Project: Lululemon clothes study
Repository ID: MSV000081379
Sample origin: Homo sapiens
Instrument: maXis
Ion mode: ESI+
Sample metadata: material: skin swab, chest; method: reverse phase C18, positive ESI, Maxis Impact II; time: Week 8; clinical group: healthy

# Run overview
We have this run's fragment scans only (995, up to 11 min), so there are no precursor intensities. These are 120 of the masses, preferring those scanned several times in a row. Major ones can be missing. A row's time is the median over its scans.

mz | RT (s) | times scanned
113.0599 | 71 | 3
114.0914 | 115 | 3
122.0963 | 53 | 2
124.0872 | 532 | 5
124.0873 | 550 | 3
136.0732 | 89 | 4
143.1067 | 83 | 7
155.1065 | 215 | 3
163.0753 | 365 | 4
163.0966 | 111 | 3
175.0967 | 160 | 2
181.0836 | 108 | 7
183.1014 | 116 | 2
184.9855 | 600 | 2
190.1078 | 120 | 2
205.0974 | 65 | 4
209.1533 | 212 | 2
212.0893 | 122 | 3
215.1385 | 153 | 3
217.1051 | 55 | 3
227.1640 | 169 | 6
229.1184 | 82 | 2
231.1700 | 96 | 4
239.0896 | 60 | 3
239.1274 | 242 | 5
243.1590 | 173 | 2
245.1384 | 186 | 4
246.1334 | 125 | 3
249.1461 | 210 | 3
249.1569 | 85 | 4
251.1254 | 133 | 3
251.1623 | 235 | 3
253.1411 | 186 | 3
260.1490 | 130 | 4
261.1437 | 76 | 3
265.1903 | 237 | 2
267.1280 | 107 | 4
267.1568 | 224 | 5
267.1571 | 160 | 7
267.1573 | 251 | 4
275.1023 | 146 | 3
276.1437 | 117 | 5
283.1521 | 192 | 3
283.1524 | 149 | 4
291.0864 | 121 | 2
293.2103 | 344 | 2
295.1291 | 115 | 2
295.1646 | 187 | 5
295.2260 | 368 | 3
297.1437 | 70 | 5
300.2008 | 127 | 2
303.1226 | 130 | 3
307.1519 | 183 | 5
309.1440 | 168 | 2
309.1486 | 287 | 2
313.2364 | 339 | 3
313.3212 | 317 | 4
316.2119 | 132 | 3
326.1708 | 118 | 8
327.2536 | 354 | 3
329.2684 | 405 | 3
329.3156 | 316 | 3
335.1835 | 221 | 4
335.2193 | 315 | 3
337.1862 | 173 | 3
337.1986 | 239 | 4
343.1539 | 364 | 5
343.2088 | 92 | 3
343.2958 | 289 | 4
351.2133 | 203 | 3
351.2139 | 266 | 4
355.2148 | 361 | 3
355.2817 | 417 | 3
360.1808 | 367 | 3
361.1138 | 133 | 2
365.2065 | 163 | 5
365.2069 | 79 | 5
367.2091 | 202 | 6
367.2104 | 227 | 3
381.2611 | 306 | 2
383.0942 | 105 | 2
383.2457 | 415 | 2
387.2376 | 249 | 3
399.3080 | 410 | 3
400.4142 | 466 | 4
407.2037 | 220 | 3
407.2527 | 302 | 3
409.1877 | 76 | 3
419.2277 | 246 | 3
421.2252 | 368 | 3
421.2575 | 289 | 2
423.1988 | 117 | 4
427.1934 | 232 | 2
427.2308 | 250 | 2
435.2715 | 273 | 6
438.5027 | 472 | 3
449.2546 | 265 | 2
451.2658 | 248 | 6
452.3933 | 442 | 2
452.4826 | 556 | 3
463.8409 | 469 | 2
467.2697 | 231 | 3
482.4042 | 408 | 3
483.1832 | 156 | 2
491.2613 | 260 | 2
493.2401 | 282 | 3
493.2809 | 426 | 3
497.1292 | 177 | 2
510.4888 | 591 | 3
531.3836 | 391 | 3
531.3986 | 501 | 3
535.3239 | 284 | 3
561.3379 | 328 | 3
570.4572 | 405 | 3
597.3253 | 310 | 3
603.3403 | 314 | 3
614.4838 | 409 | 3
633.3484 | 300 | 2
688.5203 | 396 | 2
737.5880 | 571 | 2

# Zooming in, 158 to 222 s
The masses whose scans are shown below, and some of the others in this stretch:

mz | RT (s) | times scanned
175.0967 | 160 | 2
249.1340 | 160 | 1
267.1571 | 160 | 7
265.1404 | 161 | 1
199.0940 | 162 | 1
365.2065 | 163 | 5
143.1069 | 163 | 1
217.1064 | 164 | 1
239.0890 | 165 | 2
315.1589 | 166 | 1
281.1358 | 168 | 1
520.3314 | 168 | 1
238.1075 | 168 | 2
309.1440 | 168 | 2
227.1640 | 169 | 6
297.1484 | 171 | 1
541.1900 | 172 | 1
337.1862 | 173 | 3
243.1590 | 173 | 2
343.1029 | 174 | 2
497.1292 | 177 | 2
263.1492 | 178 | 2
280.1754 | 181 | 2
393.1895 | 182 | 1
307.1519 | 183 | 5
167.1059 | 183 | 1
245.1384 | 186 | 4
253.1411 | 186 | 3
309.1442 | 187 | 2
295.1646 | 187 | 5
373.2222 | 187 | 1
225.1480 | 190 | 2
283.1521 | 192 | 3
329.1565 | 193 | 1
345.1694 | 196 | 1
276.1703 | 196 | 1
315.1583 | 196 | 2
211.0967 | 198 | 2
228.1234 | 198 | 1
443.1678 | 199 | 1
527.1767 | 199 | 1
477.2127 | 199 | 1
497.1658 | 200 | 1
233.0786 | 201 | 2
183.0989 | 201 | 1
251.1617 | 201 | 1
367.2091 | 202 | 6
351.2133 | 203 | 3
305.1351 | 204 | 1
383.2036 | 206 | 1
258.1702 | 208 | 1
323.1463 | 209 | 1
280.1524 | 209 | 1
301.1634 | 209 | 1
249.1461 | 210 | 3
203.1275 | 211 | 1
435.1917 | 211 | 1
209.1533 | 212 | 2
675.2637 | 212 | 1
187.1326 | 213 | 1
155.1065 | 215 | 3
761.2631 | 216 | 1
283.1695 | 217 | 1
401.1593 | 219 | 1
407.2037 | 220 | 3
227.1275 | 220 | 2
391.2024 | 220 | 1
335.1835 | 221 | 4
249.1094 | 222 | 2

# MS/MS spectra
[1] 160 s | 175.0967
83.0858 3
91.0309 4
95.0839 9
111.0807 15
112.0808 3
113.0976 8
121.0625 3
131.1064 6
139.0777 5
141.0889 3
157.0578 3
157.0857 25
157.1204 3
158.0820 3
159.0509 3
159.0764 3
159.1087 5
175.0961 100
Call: Composition C8H15O4+; not identified further. Estimated probability 0.98.
Structure candidates for C8H14O4 [M+H]+, most likely first:
  4-butyl-5-(hydroxymethyl)-1,3-dioxolan-2-one, CCCCC1OC(=O)OC1CO: 0.11
  2-[(2S,3R)-2-hydroxy-2-methyloxolan-3-yl]propanoic acid, CC(C(=O)O)C1CCOC1(C)O: 0.06
  other: 0.83
Peak assignments:
  m/z 175.0961 C8H15O4+ precursor
  m/z 157.0857 C8H13O3+
  m/z 131.1064 C7H15O2+
  m/z 113.0976 C7H13O+
  m/z 111.0807 C7H11O+
  m/z 95.0839 C7H11+
  m/z 83.0858 C6H11+

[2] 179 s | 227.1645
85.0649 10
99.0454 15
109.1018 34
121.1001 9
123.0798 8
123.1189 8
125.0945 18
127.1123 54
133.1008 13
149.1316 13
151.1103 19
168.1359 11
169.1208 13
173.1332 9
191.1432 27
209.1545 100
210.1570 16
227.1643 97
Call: Composition C13H23O3+; not identified further. Estimated probability 1.00.
Peak assignments:
  m/z 227.1643 C13H23O3+ precursor
  m/z 209.1545 C13H21O2+
  m/z 191.1432 C13H19O+
  m/z 173.1332 C13H17+
  m/z 169.1208 C10H17O2+
  m/z 151.1103 C10H15O+
  m/z 149.1316 C11H17+
  m/z 133.1008 C10H13+
  m/z 127.1123 C8H15O+
  m/z 125.0945 C8H13O+
  m/z 123.0798 C8H11O+
  m/z 121.1001 C9H13+
  m/z 109.1018 C8H13+
  m/z 99.0454 C5H7O2+
  m/z 85.0649 C5H9O+

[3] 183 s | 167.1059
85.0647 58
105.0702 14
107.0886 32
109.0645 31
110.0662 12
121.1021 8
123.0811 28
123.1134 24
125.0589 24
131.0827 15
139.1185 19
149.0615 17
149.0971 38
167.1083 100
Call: Likely formula C10H14O2 ([M+H]+, ion C10H15O2+). Estimated probability 0.82.
Structure candidates for C10H14O2 [M+H]+, most likely first:
  Camphorquinone, CC12CCC(C(=O)C1=O)C2(C)C: 0.29
  C=C(C)C1CC(=O)C2(C)OC2C1: 0.11
  1,5-dimethyl-7-methylidene-8-oxabicyclo[3.2.1]octan-2-one, C=C1CC2(C)CCC(=O)C1(C)O2: 0.07
  other: 0.53
Peak assignments:
  m/z 167.1083 C10H15O2+ precursor
  m/z 149.0971 C10H13O+
  m/z 125.0589 C7H9O2+
  m/z 123.0811 C8H11O+
  m/z 121.1021 C9H13+
  m/z 109.0645 C7H9O+
  m/z 105.0702 C8H9+
  m/z 85.0647 C5H9O+

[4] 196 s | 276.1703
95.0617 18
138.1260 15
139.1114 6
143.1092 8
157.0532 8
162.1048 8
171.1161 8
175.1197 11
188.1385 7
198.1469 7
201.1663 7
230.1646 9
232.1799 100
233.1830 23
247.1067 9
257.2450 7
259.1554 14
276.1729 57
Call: Composition C15H22N3O2+; not identified further. This scan alone may not settle the call. Estimated probability 0.93.
Structure candidates for C15H21N3O2 [M+H]+, most likely first:
  CCCCCc1cccn1C(Cc1cnc[nH]1)C(=O)O (in silico): 0.10
  other: 0.90
Peak assignments:
  m/z 276.1729 C15H22N3O2+ precursor
  m/z 232.1799 C14H22N3+
  m/z 230.1646 C14H20N3+
  m/z 198.1469 C11H20NO2+
  m/z 188.1385 C8H18N3O2+
  m/z 171.1161 C13H15+
  m/z 139.1114 C9H15O+
  m/z 138.1260 C9H16N+
  m/z 95.0617 C5H7N2+

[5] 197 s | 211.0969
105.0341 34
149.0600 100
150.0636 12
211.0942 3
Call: [M+H]+ of C11H14O4, probably 2-(2-Hydroxyethoxy)ethyl benzoate, O=C(OCCOCCO)c1ccccc1. Estimated probability 0.76.
Structure candidates for C11H14O4 [M+H]+, most likely first:
  2-(2-Hydroxyethoxy)ethyl benzoate, O=C(OCCOCCO)c1ccccc1: 0.76
  other: 0.24
Peak assignments:
  m/z 211.0942 C11H15O4+ precursor
  m/z 149.0600 C9H9O2+
  m/z 105.0341 C7H5O+ benzoyl

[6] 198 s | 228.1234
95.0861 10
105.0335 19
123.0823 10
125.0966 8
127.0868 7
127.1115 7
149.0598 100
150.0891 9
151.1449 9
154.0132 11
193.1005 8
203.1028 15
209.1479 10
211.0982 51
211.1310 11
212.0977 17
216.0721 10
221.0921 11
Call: Appears at about the same time as scan 5, and together they fit one molecule, C11H14O4, as [M+H]+ there and [M+NH4]+ here. That would make the ion C11H18NO4+.
Peak assignments:
  m/z 211.0982 C11H15O4+
  m/z 149.0598 C9H9O2+
  m/z 127.1115 C8H15O+
  m/z 125.0966 C8H13O+
  m/z 123.0823 C8H11O+
  m/z 105.0335 C7H5O+
  m/z 95.0861 C7H11+

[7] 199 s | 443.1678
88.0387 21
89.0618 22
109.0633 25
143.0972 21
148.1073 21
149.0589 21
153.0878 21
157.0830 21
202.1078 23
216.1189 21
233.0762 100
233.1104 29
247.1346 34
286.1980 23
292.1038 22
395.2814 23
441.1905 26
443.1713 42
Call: Appears at about the same time as scan 5, and the two masses fit one molecule, C11H14O4, as [M+H]+ there and [2M+Na]+ here. The ion is then C22H28NaO8+.

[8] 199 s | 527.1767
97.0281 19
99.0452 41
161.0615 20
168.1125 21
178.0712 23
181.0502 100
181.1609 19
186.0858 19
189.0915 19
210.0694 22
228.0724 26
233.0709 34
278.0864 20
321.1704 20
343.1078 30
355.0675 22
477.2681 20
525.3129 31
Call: Best ion formula, uncertain: C24H31O13+. This scan alone may not settle the call.

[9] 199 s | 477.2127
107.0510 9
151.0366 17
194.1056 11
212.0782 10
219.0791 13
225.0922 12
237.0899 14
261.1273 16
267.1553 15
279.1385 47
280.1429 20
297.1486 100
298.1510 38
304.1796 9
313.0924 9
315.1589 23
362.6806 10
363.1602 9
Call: Best ion formula, uncertain: C25H33O9+. Estimated probability 0.80.
Peak assignments:
  m/z 363.1602 C23H23O4+
  m/z 315.1589 C19H23O4+
  m/z 313.0924 C14H17O8+
  m/z 297.1486 C19H21O3+
  m/z 279.1385 C19H19O2+
  m/z 261.1273 C19H17O+
  m/z 237.0899 C16H13O2+
  m/z 225.0922 C15H13O2+
  m/z 219.0791 C16H11O+
  m/z 107.0510 C7H7O+

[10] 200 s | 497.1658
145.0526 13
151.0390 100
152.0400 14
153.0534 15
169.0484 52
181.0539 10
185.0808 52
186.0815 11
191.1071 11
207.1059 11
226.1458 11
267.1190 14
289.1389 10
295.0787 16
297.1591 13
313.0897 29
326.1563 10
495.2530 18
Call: Best ion formula, uncertain: C23H29O12+. Estimated probability 0.88.
Structure candidates for C23H28O12 [M+H]+, most likely first:
  COc1cc(C(=O)OCC2OC(Oc3cc(OC)c(OC)c(OC)c3)C(O)C(O)C2O)ccc1O: 0.10
  other: 0.90
Peak assignments:
  m/z 313.0897 C14H17O8+
  m/z 295.0787 C14H15O7+
  m/z 267.1190 C21H15+
  m/z 191.1071 C12H15O2+
  m/z 185.0808 C9H13O4+
  m/z 169.0484 C8H9O4+
  m/z 153.0534 C8H9O3+
  m/z 151.0390 C8H7O3+

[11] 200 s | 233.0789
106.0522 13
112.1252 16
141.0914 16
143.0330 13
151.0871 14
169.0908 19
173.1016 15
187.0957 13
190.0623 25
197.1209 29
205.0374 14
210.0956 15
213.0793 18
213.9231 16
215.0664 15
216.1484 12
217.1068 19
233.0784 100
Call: Appears at about the same time as scan 5, and together they fit one molecule, C11H14O4, as [M+H]+ there and [M+Na]+ here. The ion is then C11H14NaO4+.

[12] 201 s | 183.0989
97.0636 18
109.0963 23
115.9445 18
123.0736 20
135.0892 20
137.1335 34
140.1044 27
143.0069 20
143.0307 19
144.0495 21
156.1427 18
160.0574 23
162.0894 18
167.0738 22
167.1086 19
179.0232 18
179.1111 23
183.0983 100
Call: Formula: undetermined. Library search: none.

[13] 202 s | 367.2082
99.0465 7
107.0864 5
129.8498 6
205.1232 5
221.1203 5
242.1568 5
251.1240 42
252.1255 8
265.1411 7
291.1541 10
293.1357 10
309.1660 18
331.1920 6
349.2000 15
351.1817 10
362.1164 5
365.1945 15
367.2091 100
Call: Precursor loses H2O to 349.2000. Low-mass fragments fit 107.0864 C8H11+. Formula: undetermined. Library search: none.

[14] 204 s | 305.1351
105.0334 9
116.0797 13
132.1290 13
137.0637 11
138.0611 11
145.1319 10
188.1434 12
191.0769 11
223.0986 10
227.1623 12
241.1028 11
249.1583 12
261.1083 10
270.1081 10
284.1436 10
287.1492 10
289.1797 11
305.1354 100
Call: Best ion formula, uncertain: C15H22NaO5+. Another ion of the same compound would help confirm this.

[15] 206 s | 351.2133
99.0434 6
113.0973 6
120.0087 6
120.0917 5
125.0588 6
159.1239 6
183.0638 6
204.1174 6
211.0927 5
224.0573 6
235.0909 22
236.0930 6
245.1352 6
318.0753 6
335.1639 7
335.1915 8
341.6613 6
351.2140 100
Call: Best ion formula, uncertain: C20H31O5+. This scan alone may not settle the call.

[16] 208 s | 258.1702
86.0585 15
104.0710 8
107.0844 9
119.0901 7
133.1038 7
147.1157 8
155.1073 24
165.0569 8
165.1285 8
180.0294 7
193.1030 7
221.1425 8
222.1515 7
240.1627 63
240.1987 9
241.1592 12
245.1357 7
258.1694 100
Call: Best ion formula, uncertain: C13H24NO4+. This scan alone may not settle the call.

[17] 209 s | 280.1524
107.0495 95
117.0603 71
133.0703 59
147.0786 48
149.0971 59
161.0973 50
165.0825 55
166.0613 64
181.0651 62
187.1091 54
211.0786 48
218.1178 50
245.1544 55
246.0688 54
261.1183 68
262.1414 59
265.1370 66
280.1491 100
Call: Best ion formula, uncertain: C13H23NNaO4+. Another ion of the same compound would help confirm this.

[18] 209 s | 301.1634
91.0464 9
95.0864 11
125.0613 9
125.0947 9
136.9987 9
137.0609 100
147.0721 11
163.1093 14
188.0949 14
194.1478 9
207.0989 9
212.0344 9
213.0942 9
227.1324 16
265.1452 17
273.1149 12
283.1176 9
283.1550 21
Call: Best ion formula, uncertain: C15H25O6+. This spectrum alone may not be enough to confirm it. Estimated probability 0.63.
Peak assignments:
  m/z 283.1550 C15H23O5+
  m/z 265.1452 C15H21O4+
  m/z 137.0609 C8H9O2+
  m/z 125.0947 C8H13O+
  m/z 125.0613 C7H9O2+
  m/z 95.0864 C7H11+

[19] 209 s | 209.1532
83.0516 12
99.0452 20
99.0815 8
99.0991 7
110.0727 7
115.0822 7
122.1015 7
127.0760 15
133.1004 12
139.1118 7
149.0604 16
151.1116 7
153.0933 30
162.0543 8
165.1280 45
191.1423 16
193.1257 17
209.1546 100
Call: Composition C13H21O2+; not identified further.

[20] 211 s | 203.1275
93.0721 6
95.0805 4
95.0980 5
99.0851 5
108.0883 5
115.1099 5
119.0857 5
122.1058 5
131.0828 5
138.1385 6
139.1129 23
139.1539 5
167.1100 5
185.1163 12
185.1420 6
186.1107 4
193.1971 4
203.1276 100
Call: Likely formula C10H18O4 ([M+H]+, ion C10H19O4+).

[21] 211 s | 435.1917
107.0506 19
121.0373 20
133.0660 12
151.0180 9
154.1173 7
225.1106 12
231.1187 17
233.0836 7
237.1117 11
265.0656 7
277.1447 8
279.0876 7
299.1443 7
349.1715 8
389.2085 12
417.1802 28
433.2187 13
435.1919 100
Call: Precursor loses H2O to 417.1802. Formula candidates: C20H32N2NaO5S+, score 0.17. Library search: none.

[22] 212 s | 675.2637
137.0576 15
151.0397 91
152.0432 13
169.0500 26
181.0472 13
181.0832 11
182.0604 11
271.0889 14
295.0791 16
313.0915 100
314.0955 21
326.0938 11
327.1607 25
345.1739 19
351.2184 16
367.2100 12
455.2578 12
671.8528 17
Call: Best ion formula, uncertain: C34H43O14+. Estimated probability 0.79.
Structure candidates for C34H42O14 [M+H]+, most likely first:
  COc1cc(CC(CO)C(CO)Cc2ccc(OC3OC(COC(=O)c4ccc(O)c(OC)c4)C(O)C(O)C3O)c(OC)c2)ccc1O: 0.18
  other: 0.82
Peak assignments:
  m/z 455.2578 C31H35O3+
  m/z 351.2184 C20H31O5+
  m/z 327.1607 C20H23O4+
  m/z 313.0915 C14H17O8+
  m/z 295.0791 C14H15O7+
  m/z 169.0500 C8H9O4+
  m/z 151.0397 C8H7O3+

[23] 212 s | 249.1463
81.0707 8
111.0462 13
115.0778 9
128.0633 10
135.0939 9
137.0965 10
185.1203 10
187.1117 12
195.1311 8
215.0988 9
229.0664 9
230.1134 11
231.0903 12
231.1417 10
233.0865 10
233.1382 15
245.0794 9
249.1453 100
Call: Best ion formula, uncertain: C13H22NaO3+. Another ion of the same compound would help confirm this.

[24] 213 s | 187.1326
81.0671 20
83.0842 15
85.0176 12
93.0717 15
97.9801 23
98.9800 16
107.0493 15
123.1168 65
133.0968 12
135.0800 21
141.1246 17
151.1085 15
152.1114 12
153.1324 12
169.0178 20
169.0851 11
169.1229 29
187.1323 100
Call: Likely formula C10H18O3 ([M+H]+, ion C10H19O3+).

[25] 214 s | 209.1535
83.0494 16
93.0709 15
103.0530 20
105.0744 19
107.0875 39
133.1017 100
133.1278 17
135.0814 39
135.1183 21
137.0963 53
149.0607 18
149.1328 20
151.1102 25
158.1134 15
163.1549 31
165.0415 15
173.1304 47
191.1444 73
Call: Composition C13H21O2+; not identified further. Estimated probability 1.00.
Structure candidates for C13H20O2 [M+H]+, most likely first:
  CC(=O)C=CC12OC1(C)CCCC2(C)C: 0.31
  hydroxy-beta-ionone, CC(=O)C=CC1=C(C)CC(O)CC1(C)C: 0.05
  CC1=CC(=O)CC(C)(C)C1=CCC(C)O: 0.05
  other: 0.59
Peak assignments:
  m/z 191.1444 C13H19O+
  m/z 151.1102 C10H15O+
  m/z 149.1328 C11H17+
  m/z 137.0963 C9H13O+
  m/z 135.1183 C10H15+
  m/z 135.0814 C9H11O+
  m/z 133.1017 C10H13+
  m/z 103.0530 C8H7+
  m/z 93.0709 C7H9+
  m/z 83.0494 C5H7O+

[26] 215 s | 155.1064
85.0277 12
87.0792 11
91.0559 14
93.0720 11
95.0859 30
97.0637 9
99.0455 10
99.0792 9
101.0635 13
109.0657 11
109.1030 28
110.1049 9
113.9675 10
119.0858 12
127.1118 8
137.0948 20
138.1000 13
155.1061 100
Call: Likely formula C9H14O2 ([M+H]+, ion C9H15O2+). Estimated probability 0.94.
Structure candidates for C9H14O2 [M+H]+, most likely first:
  Octahydrocoumarin, trans-(-)-, O=C1CCC2CCCCC2O1: 0.33
  5-pent-1-enyloxolan-2-one, CCCC=CC1CCC(=O)O1: 0.18
  5-(3-methylbut-1-enyl)oxolan-2-one, CC(C)C=CC1CCC(=O)O1: 0.05
  5-(2,2-dimethylcyclopropyl)oxolan-2-one, CC1(C)CC1C1CCC(=O)O1: 0.03
  other: 0.41
Peak assignments:
  m/z 155.1061 C9H15O2+ precursor
  m/z 137.0948 C9H13O+
  m/z 127.1118 C8H15O+
  m/z 119.0858 C9H11+
  m/z 109.1030 C8H13+
  m/z 109.0657 C7H9O+
  m/z 99.0792 C6H11O+
  m/z 99.0455 C5H7O2+
  m/z 97.0637 C6H9O+
  m/z 95.0859 C7H11+
  m/z 91.0559 C7H7+
  m/z 87.0792 C5H11O+
  m/z 85.0277 C4H5O2+

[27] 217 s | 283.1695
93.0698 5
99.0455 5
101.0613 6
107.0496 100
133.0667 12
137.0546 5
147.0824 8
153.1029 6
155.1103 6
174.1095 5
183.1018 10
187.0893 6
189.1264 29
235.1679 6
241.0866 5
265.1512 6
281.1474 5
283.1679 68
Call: Likely formula C19H22O2 ([M+H]+, ion C19H23O2+). Estimated probability 0.71.
Peak assignments:
  m/z 283.1679 C19H23O2+ precursor
  m/z 189.1264 C13H17O+
  m/z 147.0824 C10H11O+
  m/z 133.0667 C9H9O+
  m/z 107.0496 C7H7O+
  m/z 101.0613 C5H9O2+
  m/z 99.0455 C5H7O2+
  m/z 93.0698 C7H9+

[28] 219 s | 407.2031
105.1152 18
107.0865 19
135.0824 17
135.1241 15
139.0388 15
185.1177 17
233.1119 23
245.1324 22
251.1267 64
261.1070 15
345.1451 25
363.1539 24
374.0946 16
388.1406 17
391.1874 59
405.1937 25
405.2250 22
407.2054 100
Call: Low-mass fragments fit 107.0865 C8H11+, 105.1152 C3H13N4+. Formula: undetermined. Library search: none.

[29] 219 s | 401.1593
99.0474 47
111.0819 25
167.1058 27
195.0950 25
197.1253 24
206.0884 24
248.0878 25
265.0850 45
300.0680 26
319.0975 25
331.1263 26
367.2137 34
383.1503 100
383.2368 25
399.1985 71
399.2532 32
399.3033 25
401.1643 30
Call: Best ion formula, uncertain: C22H25O7+. This scan alone may not settle the call. Much of the strong signal is not assigned to this ion.

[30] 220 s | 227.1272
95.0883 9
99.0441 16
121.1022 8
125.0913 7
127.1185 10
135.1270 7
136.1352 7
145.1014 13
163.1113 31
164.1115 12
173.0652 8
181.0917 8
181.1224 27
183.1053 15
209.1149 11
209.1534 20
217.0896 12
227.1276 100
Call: Composition C12H19O4+; not identified further.

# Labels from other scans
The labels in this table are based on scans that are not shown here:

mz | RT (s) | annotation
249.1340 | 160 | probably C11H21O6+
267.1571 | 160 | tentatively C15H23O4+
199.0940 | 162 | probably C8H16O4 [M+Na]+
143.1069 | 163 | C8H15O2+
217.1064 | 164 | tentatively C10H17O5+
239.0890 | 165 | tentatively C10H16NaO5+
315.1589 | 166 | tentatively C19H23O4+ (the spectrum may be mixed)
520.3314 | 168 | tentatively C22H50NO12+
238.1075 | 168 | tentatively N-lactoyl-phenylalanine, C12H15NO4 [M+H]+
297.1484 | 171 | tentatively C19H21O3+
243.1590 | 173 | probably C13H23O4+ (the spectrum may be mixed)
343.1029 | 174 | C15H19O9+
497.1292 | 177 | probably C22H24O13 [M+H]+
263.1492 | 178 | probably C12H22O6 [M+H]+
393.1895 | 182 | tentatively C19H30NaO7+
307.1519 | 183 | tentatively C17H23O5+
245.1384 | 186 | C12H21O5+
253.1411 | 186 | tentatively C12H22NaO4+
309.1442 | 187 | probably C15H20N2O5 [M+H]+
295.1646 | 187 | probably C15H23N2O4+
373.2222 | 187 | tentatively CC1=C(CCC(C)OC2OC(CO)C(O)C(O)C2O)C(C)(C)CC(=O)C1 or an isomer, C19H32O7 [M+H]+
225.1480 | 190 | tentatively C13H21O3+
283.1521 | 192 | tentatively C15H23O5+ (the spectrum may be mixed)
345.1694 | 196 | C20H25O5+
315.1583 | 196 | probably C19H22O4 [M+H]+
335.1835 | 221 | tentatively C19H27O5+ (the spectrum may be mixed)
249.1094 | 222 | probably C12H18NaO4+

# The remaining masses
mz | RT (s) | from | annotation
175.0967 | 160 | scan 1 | C8H15O4+
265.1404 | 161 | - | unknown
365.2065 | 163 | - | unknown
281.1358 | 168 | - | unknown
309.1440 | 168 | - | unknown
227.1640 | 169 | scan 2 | C13H23O3+
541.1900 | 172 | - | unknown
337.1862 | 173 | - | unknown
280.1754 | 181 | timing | probably [M+NH4]+ of the molecule that gives 263.1492 (C12H22O6)
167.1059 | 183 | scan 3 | probably C10H14O2 [M+H]+
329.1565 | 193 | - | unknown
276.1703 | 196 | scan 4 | probably C15H22N3O2+
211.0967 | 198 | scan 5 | likely 2-(2-Hydroxyethoxy)ethyl benzoate, C11H14O4 [M+H]+, usually a lab contaminant
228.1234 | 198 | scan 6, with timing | probably [M+NH4]+ of the molecule that gives 211.0967 (likely 2-(2-Hydroxyethoxy)ethyl benzoate), usually a lab contaminant
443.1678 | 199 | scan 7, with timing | probably [2M+Na]+ of the molecule that gives 211.0967 (likely 2-(2-Hydroxyethoxy)ethyl benzoate), usually a lab contaminant
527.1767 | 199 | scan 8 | tentatively C24H31O13+
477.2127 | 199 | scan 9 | tentatively C25H33O9+
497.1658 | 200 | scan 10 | tentatively C23H29O12+
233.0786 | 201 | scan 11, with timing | probably [M+Na]+ of the molecule that gives 211.0967 (likely 2-(2-Hydroxyethoxy)ethyl benzoate), usually a lab contaminant
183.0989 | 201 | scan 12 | unknown
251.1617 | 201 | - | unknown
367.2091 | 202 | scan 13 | unknown
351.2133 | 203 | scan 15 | tentatively C20H31O5+
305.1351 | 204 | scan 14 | tentatively C15H22NaO5+
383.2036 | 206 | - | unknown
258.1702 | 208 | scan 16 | tentatively C13H24NO4+
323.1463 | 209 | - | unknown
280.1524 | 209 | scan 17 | tentatively C13H23NNaO4+
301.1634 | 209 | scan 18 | tentatively C15H25O6+
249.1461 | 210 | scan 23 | tentatively C13H22NaO3+
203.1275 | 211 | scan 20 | probably C10H18O4 [M+H]+
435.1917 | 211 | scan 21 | unknown
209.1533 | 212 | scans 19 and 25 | probably C13H21O2+
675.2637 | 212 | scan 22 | tentatively C34H43O14+
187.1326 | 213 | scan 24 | probably C10H18O3 [M+H]+
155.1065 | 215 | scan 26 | probably C9H14O2 [M+H]+
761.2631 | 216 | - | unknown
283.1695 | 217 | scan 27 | probably C19H22O2 [M+H]+
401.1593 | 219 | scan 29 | tentatively C22H25O7+ (the spectrum may be mixed)
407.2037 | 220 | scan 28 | unknown
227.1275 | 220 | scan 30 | probably C12H19O4+
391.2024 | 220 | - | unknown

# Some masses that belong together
- At 178 s, 2 masses probably come from one molecule, C12H22O6: 263.1492 [M+H]+ and 280.1754 [M+NH4]+.
- At 198 s, 4 masses probably come from one molecule, likely 2-(2-Hydroxyethoxy)ethyl benzoate (C11H14O4), usually a lab contaminant: 211.0967 [M+H]+, 233.0786 [M+Na]+, 228.1234 [M+NH4]+ and 443.1678 [2M+Na]+.